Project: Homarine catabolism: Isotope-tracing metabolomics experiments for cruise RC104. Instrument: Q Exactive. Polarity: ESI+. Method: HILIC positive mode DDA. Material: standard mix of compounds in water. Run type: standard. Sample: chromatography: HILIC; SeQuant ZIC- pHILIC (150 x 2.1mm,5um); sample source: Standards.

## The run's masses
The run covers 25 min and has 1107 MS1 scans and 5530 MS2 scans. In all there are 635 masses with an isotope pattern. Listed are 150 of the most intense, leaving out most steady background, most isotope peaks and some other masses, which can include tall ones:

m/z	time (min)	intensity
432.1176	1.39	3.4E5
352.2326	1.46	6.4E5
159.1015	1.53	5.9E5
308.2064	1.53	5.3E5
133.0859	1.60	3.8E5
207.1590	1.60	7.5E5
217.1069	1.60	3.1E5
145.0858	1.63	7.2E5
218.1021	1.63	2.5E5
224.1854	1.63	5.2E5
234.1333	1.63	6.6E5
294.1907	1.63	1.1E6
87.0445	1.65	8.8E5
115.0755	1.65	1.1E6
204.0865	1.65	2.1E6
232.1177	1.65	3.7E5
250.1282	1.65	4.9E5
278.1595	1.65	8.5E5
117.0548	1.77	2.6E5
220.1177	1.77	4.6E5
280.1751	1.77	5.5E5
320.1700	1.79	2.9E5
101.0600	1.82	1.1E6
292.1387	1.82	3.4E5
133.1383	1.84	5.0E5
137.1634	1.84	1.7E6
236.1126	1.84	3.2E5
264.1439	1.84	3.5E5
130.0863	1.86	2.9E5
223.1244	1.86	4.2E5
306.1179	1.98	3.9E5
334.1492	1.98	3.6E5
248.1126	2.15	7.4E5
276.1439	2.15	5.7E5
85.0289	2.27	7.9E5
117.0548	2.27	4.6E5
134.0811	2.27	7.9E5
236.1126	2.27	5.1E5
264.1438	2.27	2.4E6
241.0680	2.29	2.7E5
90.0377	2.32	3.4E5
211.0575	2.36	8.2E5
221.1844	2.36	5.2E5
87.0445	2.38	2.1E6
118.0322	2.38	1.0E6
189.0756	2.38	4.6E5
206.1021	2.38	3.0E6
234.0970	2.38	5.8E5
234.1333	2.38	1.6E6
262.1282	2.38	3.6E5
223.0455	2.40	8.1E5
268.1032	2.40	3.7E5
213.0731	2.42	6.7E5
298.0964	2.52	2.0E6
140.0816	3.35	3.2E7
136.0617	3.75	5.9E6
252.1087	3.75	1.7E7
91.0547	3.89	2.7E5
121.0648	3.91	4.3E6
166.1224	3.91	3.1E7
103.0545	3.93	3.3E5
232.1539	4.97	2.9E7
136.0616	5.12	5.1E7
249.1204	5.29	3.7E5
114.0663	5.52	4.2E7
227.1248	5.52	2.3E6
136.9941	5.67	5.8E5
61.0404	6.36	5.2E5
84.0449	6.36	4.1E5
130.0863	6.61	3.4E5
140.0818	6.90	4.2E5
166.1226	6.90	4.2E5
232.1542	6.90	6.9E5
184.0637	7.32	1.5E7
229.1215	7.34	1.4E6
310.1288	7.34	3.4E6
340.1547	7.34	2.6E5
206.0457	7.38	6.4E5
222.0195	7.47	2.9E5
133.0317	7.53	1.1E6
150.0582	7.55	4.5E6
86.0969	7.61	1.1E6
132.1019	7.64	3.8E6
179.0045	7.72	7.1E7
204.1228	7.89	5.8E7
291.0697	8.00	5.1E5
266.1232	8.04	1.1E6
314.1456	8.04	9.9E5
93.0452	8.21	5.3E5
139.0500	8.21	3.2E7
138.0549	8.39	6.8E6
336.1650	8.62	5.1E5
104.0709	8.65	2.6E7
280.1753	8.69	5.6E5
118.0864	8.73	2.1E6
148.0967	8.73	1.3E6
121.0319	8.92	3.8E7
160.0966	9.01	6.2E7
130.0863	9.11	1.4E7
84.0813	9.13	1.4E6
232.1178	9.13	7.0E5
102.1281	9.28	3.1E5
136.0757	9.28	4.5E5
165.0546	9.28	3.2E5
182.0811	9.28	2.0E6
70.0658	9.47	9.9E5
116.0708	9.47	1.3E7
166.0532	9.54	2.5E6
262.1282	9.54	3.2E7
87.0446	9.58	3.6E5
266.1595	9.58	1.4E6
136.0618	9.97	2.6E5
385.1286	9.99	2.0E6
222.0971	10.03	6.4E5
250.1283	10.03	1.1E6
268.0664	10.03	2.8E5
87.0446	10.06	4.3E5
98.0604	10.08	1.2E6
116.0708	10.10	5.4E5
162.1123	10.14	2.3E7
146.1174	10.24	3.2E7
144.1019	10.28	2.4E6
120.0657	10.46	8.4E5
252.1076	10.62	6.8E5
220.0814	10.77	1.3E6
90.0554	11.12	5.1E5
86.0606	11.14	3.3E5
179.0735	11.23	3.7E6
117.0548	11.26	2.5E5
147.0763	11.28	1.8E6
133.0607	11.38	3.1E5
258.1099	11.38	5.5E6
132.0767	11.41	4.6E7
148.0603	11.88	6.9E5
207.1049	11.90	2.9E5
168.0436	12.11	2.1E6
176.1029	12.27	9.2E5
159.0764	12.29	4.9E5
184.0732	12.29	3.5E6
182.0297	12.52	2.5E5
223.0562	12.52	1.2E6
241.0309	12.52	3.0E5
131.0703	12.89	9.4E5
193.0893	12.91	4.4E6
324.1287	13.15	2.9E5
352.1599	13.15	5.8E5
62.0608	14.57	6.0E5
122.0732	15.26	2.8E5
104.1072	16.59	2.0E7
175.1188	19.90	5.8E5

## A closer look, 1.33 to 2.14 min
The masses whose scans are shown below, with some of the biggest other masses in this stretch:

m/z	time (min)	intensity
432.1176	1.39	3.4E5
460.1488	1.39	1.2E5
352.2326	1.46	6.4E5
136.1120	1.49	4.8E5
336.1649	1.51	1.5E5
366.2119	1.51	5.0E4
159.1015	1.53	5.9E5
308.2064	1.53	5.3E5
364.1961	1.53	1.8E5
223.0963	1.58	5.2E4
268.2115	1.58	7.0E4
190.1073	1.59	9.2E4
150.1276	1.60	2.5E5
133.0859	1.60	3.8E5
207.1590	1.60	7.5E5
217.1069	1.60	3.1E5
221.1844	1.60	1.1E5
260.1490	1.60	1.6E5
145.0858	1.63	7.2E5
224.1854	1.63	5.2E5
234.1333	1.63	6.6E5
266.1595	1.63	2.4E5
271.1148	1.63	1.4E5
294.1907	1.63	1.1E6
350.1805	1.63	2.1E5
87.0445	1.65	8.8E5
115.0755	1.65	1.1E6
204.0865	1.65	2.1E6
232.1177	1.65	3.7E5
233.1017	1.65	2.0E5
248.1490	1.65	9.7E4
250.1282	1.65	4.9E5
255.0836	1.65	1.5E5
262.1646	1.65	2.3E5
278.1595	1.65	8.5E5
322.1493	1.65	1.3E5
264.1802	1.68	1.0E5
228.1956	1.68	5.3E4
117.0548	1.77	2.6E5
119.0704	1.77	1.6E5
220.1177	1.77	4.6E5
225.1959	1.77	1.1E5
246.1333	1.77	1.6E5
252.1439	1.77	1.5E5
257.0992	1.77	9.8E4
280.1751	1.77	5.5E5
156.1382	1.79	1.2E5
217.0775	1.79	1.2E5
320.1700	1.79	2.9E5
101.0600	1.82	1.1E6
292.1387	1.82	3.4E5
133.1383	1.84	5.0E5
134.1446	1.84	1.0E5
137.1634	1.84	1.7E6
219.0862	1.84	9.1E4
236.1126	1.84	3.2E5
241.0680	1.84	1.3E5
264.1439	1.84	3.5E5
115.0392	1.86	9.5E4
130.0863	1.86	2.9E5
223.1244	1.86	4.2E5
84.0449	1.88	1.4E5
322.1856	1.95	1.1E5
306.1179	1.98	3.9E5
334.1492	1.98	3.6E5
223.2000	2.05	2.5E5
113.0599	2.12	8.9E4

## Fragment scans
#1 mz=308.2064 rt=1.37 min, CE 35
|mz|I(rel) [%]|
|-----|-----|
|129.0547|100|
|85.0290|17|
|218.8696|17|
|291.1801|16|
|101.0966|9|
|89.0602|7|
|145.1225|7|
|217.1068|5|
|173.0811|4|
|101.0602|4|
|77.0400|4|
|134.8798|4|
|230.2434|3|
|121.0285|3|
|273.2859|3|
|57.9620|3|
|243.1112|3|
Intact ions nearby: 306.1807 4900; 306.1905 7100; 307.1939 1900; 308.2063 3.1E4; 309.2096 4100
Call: C14H30NO6+; most likely C14H26O6 as [M+NH4]+. No structure assigned.
Candidates for C14H26O6 [M+NH4]+, with the chance of each: 2-[2-(2-butoxyethoxy)ethoxy]ethyl 3-oxobutanoate, CCCCOCCOCCOCCOC(=O)CC(C)=O 0.41; none of these 0.59
Fragment ions: 85.0290 = C4H5O2+; 89.0602 = C4H9O2+; 101.0966 = C6H13O+; 129.0547 = C6H9O3+; 145.1225 = C8H17O2+

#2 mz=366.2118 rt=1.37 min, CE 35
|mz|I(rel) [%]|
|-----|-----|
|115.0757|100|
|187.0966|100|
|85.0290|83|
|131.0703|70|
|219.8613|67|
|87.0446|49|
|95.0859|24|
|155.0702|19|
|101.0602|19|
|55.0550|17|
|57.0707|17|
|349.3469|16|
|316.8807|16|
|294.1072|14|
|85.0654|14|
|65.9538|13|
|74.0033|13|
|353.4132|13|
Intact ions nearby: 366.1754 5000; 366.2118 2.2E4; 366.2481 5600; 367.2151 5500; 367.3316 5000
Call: Tentative formulas, best first: C16H32NO8+, score 0.78. The first would be C16H28O8 as [M+NH4]+. Assuming C16H32NO8+: fragment formulas: 187.0966 C9H15O4+, 155.0702 C8H11O3+, 131.0703 C6H11O3+, 115.0757 C6H11O2+, 101.0602 C5H9O2+, 95.0859 C7H11+, 87.0446 C4H7O2+, 85.0654 C5H9O+, 85.0290 C4H5O2+, 57.0707 C4H9+, 55.0550 C4H7+. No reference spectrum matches.

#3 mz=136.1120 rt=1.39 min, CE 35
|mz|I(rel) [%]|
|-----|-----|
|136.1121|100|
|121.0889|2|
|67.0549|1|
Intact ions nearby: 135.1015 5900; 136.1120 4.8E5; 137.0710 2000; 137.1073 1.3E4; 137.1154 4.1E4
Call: The ion is C9H14N+.
Fragment ions: 67.0549 = C5H7+; 121.0889 = C8H11N+•; 136.1121 = C9H14N+ precursor

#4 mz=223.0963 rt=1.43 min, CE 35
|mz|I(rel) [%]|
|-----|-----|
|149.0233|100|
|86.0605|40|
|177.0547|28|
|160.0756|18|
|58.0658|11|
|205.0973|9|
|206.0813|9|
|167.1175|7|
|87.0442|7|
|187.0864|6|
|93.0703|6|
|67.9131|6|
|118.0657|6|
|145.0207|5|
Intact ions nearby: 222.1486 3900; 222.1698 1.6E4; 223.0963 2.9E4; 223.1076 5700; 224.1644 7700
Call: [M+H]+ of C12H14O4; a weak lead is Diethyl phthalate, CCOC(=O)c1ccccc1C(=O)OCC or something close to it. Class: Benzene and substituted derivatives.
Candidates for C12H14O4 [M+H]+, with the chance of each: Diethyl phthalate, CCOC(=O)c1ccccc1C(=O)OCC 0.33; none of these 0.67
Fragment ions: 87.0442 = C4H7O2+; 93.0703 = C7H9+; 149.0233 = C8H5O3+; 177.0547 = C10H9O3+

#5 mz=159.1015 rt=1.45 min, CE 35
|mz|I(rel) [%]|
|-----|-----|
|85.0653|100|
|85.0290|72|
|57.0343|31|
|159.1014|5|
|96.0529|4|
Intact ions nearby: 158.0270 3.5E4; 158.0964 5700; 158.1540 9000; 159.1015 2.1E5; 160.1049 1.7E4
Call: The ion is C8H15O3+.
Fragment ions: 57.0343 = C3H5O+; 85.0290 = C4H5O2+; 85.0653 = C5H9O+; 159.1014 = C8H15O3+ precursor

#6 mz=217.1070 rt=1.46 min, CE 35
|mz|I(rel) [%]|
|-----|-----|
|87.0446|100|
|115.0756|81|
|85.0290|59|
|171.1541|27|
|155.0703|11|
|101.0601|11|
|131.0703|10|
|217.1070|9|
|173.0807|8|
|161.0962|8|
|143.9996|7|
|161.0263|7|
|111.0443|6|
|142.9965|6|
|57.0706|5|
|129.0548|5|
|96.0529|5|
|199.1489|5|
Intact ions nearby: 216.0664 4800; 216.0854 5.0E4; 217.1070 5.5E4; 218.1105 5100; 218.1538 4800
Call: The ion is C10H17O5+. This ion alone may not settle the call.
Fragment ions: 57.0706 = C4H9+; 85.0290 = C4H5O2+; 87.0446 = C4H7O2+; 101.0601 = C5H9O2+; 111.0443 = C6H7O2+; 115.0756 = C6H11O2+; 129.0548 = C6H9O3+; 131.0703 = C6H11O3+; 155.0703 = C8H11O3+; 173.0807 = C8H13O4+; 217.1070 = C10H17O5+ precursor

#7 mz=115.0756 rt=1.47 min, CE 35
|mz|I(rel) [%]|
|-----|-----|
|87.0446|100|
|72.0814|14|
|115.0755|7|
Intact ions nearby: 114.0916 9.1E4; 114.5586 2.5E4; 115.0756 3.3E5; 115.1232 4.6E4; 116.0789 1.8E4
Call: The ion is C6H11O2+.
Candidates for C6H10O2 [M+H]+, with the chance of each: Ethyl crotonate, CC=CC(=O)OCC 0.10; Ethyl methacrylate, C=C(C)C(=O)OCC 0.05; none of these 0.85
Fragment ions: 87.0446 = C4H7O2+; 115.0755 = C6H11O2+ precursor

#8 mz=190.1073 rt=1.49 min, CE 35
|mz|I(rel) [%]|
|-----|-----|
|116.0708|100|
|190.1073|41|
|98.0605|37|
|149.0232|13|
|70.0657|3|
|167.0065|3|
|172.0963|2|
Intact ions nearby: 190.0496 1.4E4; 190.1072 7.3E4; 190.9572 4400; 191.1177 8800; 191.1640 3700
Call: The ion is C8H16NO4+. Class: Carboxylic acids and derivatives.
Fragment ions: 98.0605 = C5H8NO+; 116.0708 = C5H10NO2+; 190.1073 = C8H16NO4+ precursor

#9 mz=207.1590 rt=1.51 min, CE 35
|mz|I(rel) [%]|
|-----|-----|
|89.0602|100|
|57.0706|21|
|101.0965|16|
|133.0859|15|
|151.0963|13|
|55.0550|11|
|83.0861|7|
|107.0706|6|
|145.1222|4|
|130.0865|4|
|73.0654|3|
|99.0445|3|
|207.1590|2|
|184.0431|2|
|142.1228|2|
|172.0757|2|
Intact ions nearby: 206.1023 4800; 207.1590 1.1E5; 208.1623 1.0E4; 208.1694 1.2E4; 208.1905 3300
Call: Best structure, with high confidence: Triethylene glycol monobutyl ether, CCCCOCCOCCOCCO (C10H22O4, [M+H]+). Class: Organooxygen compounds.
Candidates for C10H22O4 [M+H]+, with the chance of each: Triethylene glycol monobutyl ether, CCCCOCCOCCOCCO 0.95; none of these 0.05
Fragment ions: 55.0550 = C4H7+; 57.0706 = C4H9+ from *CCCC; 83.0861 = C6H11+; 89.0602 = C4H9O2+ from *CCOCCO; 101.0965 = C6H13O+ from *CCOCCCC; 107.0706 = C4H11O3+ from *OCCOCCO; 133.0859 = C6H13O3+ from *CCOCCOCCO; 145.1222 = C8H17O2+ from *CCOCCOCCCC; 151.0963 = C6H15O4+ from *OCCOCCOCCO; 207.1590 = C10H23O4+ precursor

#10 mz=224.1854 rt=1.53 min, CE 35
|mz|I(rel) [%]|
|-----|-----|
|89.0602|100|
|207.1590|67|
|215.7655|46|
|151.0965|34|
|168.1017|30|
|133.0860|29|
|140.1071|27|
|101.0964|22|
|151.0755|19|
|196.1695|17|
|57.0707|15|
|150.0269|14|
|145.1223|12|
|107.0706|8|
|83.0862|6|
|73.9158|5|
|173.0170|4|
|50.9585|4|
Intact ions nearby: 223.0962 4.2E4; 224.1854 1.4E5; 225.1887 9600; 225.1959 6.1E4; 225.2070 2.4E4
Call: Appears at about the same time as scan 9, and together they fit one molecule, C10H22O4, as [M+H]+ there and [M+NH4]+ here. So this ion is probably C10H26NO4+.
Fragment ions: 57.0707 = C4H9+; 83.0862 = C6H11+; 89.0602 = C4H9O2+; 101.0964 = C6H13O+; 107.0706 = C4H11O3+; 145.1223 = C8H17O2+; 151.0965 = C6H15O4+; 207.1590 = C10H23O4+

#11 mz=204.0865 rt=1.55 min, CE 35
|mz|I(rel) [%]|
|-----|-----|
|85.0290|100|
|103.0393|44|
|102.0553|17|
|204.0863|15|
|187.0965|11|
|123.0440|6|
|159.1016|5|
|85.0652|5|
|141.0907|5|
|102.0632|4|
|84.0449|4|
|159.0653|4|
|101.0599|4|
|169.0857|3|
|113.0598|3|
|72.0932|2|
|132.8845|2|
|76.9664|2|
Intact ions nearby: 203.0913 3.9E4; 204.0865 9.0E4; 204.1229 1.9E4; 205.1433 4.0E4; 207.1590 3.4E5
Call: The ion is C8H14NO5+.
Fragment ions: 85.0290 = C4H5O2+; 85.0652 = C5H9O+; 102.0553 = C4H8NO2+; 103.0393 = C4H7O3+; 123.0440 = C7H7O2+; 204.0863 = C8H14NO5+ precursor

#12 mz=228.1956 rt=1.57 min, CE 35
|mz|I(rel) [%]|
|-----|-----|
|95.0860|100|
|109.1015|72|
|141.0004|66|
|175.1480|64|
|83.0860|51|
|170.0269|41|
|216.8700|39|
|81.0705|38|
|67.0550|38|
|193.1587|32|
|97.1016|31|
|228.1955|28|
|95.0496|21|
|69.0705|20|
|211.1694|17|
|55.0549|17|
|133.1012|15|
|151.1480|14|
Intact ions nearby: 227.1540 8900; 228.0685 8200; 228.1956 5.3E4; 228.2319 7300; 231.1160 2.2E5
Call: The ion is C13H26NO2+.
Fragment ions: 55.0549 = C4H7+; 67.0550 = C5H7+; 69.0705 = C5H9+; 81.0705 = C6H9+; 83.0860 = C6H11+; 95.0496 = C6H7O+; 95.0860 = C7H11+; 97.1016 = C7H13+; 109.1015 = C8H13+; 133.1012 = C10H13+; 151.1480 = C11H19+; 175.1480 = C13H19+; 193.1587 = C13H21O+; 211.1694 = C13H23O2+; 228.1955 = C13H26NO2+ precursor

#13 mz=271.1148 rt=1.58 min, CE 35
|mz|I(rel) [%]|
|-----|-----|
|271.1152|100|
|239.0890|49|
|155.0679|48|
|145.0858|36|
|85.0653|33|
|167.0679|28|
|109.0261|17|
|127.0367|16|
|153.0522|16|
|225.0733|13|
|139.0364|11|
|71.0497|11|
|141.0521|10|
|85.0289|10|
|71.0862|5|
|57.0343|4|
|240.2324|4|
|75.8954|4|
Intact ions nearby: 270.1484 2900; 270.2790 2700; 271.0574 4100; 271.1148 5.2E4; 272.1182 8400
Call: C11H20NaO6+; most likely C11H20O6 as [M+Na]+. No structure assigned.
Fragment ions: 57.0343 = C3H5O+; 71.0497 = C4H7O+; 71.0862 = C5H11+; 85.0289 = C4H5O2+; 85.0653 = C5H9O+; 109.0261 = C4H6NaO2+; 127.0367 = C4H8NaO3+; 139.0364 = C5H8NaO3+; 141.0521 = C5H10NaO3+; 145.0858 = C7H13O3+; 153.0522 = C6H10NaO3+; 155.0679 = C6H12NaO3+; 167.0679 = C7H12NaO3+; 225.0733 = C9H14NaO5+; 239.0890 = C10H16NaO5+; 271.1152 = C11H20NaO6+ precursor

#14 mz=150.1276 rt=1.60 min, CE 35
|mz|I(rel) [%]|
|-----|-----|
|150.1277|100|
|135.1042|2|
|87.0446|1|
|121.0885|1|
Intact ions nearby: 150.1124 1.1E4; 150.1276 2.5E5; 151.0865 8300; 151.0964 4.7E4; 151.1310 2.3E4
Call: The ion is C10H16N+.
Fragment ions: 121.0885 = C8H11N+•; 135.1042 = C9H13N+•; 150.1277 = C10H16N+ precursor

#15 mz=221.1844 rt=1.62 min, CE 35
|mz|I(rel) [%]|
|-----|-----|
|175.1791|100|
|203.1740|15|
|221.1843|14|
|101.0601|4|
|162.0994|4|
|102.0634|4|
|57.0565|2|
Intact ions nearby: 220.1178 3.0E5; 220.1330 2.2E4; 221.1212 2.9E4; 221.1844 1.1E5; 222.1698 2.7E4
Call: Losses from the precursor: H2O to 203.1740, CH2O2 to 175.1791. No formula scored well. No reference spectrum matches.

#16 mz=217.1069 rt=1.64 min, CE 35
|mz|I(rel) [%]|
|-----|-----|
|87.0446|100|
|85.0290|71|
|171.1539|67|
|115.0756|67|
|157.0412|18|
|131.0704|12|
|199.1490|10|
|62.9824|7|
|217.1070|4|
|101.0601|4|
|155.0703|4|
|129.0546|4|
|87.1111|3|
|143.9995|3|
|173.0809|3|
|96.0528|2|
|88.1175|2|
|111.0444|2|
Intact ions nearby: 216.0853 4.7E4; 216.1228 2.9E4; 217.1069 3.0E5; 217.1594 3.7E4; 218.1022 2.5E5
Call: The ion is C10H17O5+. This ion alone may not settle the call.
Fragment ions: 85.0290 = C4H5O2+; 87.0446 = C4H7O2+; 101.0601 = C5H9O2+; 115.0756 = C6H11O2+; 129.0546 = C6H9O3+; 131.0704 = C6H11O3+; 155.0703 = C8H11O3+; 217.1070 = C10H17O5+ precursor

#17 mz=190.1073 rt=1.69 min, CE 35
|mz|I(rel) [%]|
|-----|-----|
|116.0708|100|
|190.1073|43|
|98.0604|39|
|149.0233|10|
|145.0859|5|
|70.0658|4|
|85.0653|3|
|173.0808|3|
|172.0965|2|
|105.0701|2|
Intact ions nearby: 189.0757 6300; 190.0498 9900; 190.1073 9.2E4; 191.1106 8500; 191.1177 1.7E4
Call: The ion is C8H16NO4+. Class: Carboxylic acids and derivatives.
Fragment ions: 70.0658 = C4H8N+; 98.0604 = C5H8NO+; 116.0708 = C5H10NO2+; 145.0859 = C7H13O3+; 190.1073 = C8H16NO4+ precursor

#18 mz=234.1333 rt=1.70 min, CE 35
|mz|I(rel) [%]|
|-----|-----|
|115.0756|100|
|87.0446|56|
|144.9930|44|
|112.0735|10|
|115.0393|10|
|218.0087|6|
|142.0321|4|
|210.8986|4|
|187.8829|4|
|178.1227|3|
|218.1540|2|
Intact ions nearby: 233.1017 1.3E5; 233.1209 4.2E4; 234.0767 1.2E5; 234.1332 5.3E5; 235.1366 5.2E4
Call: The ion is C10H20NO5+.
Fragment ions: 87.0446 = C4H7O2+; 115.0393 = C5H7O3+; 115.0756 = C6H11O2+

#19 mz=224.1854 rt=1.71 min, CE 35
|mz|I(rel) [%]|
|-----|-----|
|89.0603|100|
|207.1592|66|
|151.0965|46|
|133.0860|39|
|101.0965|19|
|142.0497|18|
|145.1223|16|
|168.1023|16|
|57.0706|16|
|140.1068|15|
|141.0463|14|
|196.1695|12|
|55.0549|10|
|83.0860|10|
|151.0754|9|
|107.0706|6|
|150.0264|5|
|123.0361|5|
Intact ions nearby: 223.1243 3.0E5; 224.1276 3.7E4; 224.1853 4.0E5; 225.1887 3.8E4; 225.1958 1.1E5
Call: This mass peaks at the same time as that of scan 9, and the two masses fit one molecule, C10H22O4, as [M+H]+ there and [M+NH4]+ here. Likely Triethylene glycol monobutyl ether, CCCCOCCOCCOCCO (C10H22O4, [M+NH4]+). Class: Organooxygen compounds.
Candidates for C10H22O4 [M+NH4]+, with the chance of each: Triethylene glycol monobutyl ether, CCCCOCCOCCOCCO 0.86; none of these 0.14
Fragment ions: 55.0549 = C4H7+; 57.0706 = C4H9+ from *CCCC; 83.0860 = C6H11+; 89.0603 = C4H9O2+ from *CCOCCO; 101.0965 = C6H13O+ from *CCOCCCC; 107.0706 = C4H11O3+ from *OCCOCCO; 145.1223 = C8H17O2+ from *CCOCCOCCCC; 151.0965 = C6H15O4+ from *OCCOCCOCCO; 207.1592 = C10H23O4+

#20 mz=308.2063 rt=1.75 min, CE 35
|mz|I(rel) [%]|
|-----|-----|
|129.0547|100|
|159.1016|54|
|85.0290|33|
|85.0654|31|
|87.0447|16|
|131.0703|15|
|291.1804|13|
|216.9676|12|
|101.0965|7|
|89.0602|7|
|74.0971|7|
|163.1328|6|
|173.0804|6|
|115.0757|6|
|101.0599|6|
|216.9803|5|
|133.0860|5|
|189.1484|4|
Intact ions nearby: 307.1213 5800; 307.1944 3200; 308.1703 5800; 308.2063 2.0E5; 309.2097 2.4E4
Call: The ion is C14H30NO6+.
Fragment ions: 85.0290 = C4H5O2+; 85.0654 = C5H9O+; 87.0447 = C4H7O2+; 89.0602 = C4H9O2+; 101.0599 = C5H9O2+; 101.0965 = C6H13O+; 115.0757 = C6H11O2+; 129.0547 = C6H9O3+; 131.0703 = C6H11O3+; 133.0860 = C6H13O3+; 159.1016 = C8H15O3+; 163.1328 = C8H19O3+; 189.1484 = C10H21O3+; 291.1804 = C14H27O6+

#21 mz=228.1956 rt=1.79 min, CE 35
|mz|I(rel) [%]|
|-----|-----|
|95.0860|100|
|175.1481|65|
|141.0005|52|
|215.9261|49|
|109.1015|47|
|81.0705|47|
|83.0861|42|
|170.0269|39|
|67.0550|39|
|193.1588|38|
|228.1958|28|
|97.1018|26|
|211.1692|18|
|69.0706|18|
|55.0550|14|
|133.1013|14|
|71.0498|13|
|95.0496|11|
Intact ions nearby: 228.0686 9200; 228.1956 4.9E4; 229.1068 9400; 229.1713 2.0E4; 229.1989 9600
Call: The ion is C13H26NO2+.
Fragment ions: 55.0550 = C4H7+; 67.0550 = C5H7+; 69.0706 = C5H9+; 71.0498 = C4H7O+; 81.0705 = C6H9+; 83.0861 = C6H11+; 95.0496 = C6H7O+; 95.0860 = C7H11+; 97.1018 = C7H13+; 109.1015 = C8H13+; 133.1013 = C10H13+; 175.1481 = C13H19+; 193.1588 = C13H21O+; 211.1692 = C13H23O2+; 228.1958 = C13H26NO2+ precursor

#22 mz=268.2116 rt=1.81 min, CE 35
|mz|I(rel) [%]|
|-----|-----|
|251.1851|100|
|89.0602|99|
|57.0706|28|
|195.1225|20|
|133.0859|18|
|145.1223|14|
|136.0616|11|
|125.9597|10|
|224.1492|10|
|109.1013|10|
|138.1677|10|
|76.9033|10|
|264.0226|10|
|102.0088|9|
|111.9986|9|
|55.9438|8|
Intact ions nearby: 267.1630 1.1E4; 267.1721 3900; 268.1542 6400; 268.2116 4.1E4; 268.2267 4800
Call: The ion is C12H30NO5+. Class: Organooxygen compounds.
Fragment ions: 57.0706 = C4H9+; 89.0602 = C4H9O2+; 109.1013 = C8H13+; 133.0859 = C6H13O3+; 145.1223 = C8H17O2+; 195.1225 = C8H19O5+; 224.1492 = C9H22NO5+

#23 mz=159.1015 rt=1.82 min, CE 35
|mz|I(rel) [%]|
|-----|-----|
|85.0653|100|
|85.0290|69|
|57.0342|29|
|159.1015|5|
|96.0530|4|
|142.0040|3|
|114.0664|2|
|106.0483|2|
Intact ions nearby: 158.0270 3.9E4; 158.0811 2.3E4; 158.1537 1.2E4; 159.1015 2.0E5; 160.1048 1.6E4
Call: Appears at about the same time as scan 20, whose fragments include this mass, so it may be a piece broken off in the ion source. From this scan alone: The ion is C8H15O3+.
Fragment ions: 57.0342 = C3H5O+; 85.0290 = C4H5O2+; 85.0653 = C5H9O+; 159.1015 = C8H15O3+ precursor

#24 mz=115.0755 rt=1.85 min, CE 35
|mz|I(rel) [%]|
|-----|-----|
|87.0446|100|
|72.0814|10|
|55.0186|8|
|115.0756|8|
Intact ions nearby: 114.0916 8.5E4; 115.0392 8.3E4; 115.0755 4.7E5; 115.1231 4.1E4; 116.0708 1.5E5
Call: Comes out with scan 18, whose fragments include this mass, so it may be a piece broken off in the ion source. Going by this scan only: The ion is C6H11O2+.
Candidates for C6H10O2 [M+H]+, with the chance of each: Ethyl crotonate, CC=CC(=O)OCC 0.10; Ethyl methacrylate, C=C(C)C(=O)OCC 0.05; none of these 0.85
Fragment ions: 55.0186 = C3H3O+; 87.0446 = C4H7O2+; 115.0756 = C6H11O2+ precursor

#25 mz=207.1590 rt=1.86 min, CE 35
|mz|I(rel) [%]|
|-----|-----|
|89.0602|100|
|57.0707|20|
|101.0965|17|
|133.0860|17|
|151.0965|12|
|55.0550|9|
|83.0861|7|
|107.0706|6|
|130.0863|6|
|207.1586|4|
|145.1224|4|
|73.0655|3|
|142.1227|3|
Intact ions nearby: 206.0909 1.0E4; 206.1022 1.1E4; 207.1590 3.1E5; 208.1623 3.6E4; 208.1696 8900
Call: Best structure, with high confidence: Triethylene glycol monobutyl ether, CCCCOCCOCCOCCO (C10H22O4, [M+H]+). Class: Organooxygen compounds.
Candidates for C10H22O4 [M+H]+, with the chance of each: Triethylene glycol monobutyl ether, CCCCOCCOCCOCCO 0.96; none of these 0.04
Fragment ions: 55.0550 = C4H7+; 57.0707 = C4H9+ from *CCCC; 83.0861 = C6H11+; 89.0602 = C4H9O2+ from *CCOCCO; 101.0965 = C6H13O+ from *CCOCCCC; 107.0706 = C4H11O3+ from *OCCOCCO; 133.0860 = C6H13O3+ from *CCOCCOCCO; 151.0965 = C6H15O4+ from *OCCOCCOCCO; 207.1586 = C10H23O4+ precursor

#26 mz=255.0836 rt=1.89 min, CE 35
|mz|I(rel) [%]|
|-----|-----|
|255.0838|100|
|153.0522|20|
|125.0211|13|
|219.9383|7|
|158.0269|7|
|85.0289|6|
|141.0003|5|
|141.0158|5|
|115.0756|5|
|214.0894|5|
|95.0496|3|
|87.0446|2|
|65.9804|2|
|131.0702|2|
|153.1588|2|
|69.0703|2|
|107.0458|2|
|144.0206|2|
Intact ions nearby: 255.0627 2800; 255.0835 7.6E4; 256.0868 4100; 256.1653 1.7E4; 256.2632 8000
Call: C10H16NaO6+; most likely C10H16O6 as [M+Na]+. No structure assigned.
Fragment ions: 69.0703 = C5H9+; 85.0289 = C4H5O2+; 87.0446 = C4H7O2+; 95.0496 = C6H7O+; 115.0756 = C6H11O2+; 125.0211 = C4H6NaO3+; 131.0702 = C6H11O3+; 141.0158 = C4H6NaO4+; 153.0522 = C6H10NaO3+; 255.0838 = C10H16NaO6+ precursor

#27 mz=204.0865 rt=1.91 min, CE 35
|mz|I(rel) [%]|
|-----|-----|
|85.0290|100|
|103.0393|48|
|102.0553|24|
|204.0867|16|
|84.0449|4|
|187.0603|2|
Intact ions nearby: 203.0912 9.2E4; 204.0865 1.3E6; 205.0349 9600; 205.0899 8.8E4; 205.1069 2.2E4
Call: The ion is C8H14NO5+.
Fragment ions: 85.0290 = C4H5O2+; 102.0553 = C4H8NO2+; 103.0393 = C4H7O3+; 204.0867 = C8H14NO5+ precursor

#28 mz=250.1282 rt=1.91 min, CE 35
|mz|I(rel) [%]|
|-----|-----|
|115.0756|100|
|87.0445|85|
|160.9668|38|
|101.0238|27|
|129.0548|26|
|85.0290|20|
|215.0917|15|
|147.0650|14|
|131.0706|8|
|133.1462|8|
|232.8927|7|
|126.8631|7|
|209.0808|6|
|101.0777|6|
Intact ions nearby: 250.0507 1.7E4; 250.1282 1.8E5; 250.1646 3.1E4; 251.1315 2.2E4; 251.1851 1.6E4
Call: Comes out with scan 26, and together they fit one molecule, C10H16O6, as [M+Na]+ there and [M+NH4]+ here. The ion is then C10H20NO6+.
Fragment ions: 85.0290 = C4H5O2+; 87.0445 = C4H7O2+; 101.0238 = C4H5O3+; 115.0756 = C6H11O2+; 129.0548 = C6H9O3+; 131.0706 = C6H11O3+; 147.0650 = C6H11O4+; 215.0917 = C10H15O5+

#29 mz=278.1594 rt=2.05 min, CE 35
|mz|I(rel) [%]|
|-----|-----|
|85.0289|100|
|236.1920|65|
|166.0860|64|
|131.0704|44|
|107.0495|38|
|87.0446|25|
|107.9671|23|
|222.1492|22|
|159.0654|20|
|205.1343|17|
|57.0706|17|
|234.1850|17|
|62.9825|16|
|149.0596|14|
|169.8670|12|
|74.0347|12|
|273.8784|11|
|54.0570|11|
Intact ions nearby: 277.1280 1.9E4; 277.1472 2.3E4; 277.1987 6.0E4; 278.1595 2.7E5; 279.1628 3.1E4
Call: The ion is C12H24NO6+. This ion alone may not settle the call.
Fragment ions: 57.0706 = C4H9+; 85.0289 = C4H5O2+; 87.0446 = C4H7O2+; 107.0495 = C7H7O+; 131.0704 = C6H11O3+; 149.0596 = C9H9O2+; 159.0654 = C7H11O4+; 166.0860 = C9H12NO2+

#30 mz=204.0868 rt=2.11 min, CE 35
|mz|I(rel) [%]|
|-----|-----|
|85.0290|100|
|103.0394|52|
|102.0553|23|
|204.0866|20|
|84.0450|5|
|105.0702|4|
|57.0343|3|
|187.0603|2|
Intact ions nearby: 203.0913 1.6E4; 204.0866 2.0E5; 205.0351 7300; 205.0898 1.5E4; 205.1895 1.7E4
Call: The ion is C8H14NO5+.
Fragment ions: 84.0450 = C4H6NO+; 85.0290 = C4H5O2+; 102.0553 = C4H8NO2+; 103.0394 = C4H7O3+; 204.0866 = C8H14NO5+ precursor

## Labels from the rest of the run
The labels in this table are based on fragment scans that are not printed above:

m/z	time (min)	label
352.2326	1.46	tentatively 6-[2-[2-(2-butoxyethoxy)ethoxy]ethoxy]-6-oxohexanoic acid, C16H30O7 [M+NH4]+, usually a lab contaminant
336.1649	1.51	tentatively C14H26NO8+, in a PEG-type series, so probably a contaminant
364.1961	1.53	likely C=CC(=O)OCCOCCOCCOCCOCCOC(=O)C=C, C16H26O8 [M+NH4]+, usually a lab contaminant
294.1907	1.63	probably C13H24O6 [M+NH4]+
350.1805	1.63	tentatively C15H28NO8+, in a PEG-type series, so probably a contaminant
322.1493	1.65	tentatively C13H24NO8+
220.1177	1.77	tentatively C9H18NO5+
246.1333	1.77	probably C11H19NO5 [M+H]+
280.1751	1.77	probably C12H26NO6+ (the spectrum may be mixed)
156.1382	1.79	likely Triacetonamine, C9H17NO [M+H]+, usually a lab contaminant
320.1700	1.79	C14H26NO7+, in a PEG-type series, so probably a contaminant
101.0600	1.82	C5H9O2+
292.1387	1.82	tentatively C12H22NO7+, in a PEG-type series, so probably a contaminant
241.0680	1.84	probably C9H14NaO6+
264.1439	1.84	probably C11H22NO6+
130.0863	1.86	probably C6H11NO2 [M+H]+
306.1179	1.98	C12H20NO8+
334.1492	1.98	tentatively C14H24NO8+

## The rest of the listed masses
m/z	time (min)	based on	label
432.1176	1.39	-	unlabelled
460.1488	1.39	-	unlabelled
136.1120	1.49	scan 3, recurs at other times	C9H14N+ (perhaps background, or a peak's tail)
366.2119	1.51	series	likely an ethoxylated polymer, in a series 44.026 Da apart in neutral mass
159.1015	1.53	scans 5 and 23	C8H15O3+
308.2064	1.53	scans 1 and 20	probably C14H26O6 [M+NH4]+
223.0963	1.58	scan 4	tentatively Diethyl phthalate or an isomer, C12H14O4 [M+H]+, usually a lab contaminant
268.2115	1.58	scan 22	C12H30NO5+
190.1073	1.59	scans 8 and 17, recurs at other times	C8H16NO4+ (perhaps background, or a peak's tail)
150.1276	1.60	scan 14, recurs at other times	C10H16N+ (perhaps background, or a peak's tail)
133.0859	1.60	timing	probably an in-source fragment of the molecule that gives 207.1590 (Triethylene glycol monobutyl ether), usually a lab contaminant
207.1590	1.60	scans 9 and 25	Triethylene glycol monobutyl ether, C10H22O4 [M+H]+, usually a lab contaminant
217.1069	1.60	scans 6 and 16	probably C10H17O5+, in a PEG-type series, so probably a contaminant
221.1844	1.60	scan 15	unlabelled
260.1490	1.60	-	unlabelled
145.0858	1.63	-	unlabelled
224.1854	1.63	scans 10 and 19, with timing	probably [M+NH4]+ of the molecule that gives 207.1590 (Triethylene glycol monobutyl ether), usually a lab contaminant
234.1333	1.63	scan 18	C10H20NO5+, in a PEG-type series, so probably a contaminant
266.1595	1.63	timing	probably [M+NH4]+ of the molecule that gives 271.1148 (C11H20O6)
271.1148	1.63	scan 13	probably C11H20O6 [M+Na]+
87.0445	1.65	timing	probably an in-source fragment of the molecule that gives 234.1333 (C10H20NO5+), in a PEG-type series, so probably a contaminant
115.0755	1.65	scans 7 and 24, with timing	C6H11O2+, probably an in-source fragment of the molecule that gives 234.1333 (C10H20NO5+), in a PEG-type series, so probably a contaminant
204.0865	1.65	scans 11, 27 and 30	C8H14NO5+, in a PEG-type series, so probably a contaminant
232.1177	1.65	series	likely an ethoxylated polymer, in a series 44.026 Da apart in neutral mass
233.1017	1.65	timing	probably [M+H]+ of the molecule that gives 255.0836 (C10H16O6)
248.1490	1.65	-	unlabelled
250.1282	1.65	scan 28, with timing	probably [M+NH4]+ of the molecule that gives 255.0836 (C10H16O6)
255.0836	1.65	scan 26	probably C10H16O6 [M+Na]+
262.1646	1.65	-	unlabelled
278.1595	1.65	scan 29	probably C12H24NO6+, in a PEG-type series, so probably a contaminant
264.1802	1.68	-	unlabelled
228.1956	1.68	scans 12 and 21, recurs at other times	C13H26NO2+ (perhaps background, or a peak's tail)
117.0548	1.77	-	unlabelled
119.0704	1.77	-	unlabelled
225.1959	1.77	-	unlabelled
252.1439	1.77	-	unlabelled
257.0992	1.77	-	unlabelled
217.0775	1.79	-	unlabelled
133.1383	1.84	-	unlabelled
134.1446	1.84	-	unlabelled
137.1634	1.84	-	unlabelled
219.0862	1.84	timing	probably [M+H]+ of the molecule that gives 241.0680 (C9H14O6)
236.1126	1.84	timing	probably [M+NH4]+ of the molecule that gives 241.0680 (C9H14O6)
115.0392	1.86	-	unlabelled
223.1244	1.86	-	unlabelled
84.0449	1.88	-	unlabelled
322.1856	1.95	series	likely an ethoxylated polymer, in a series 44.026 Da apart in neutral mass
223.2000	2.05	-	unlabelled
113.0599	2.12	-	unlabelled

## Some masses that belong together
- At 1.60 min, 3 masses probably come from one molecule, Triethylene glycol monobutyl ether (C10H22O4), usually a lab contaminant: 207.1590 [M+H]+, 224.1854 [M+NH4]+ and 133.0859 fragment.
- At 1.63 min, 2 masses probably come from one molecule, C11H20O6: 271.1148 [M+Na]+ and 266.1595 [M+NH4]+.
- At 1.65 min, 3 masses probably come from one molecule, C10H16O6: 255.0836 [M+Na]+, 233.1017 [M+H]+ and 250.1282 [M+NH4]+.
- At 1.84 min, 3 masses probably come from one molecule, C9H14O6: 241.0680 [M+Na]+, 219.0862 [M+H]+ and 236.1126 [M+NH4]+.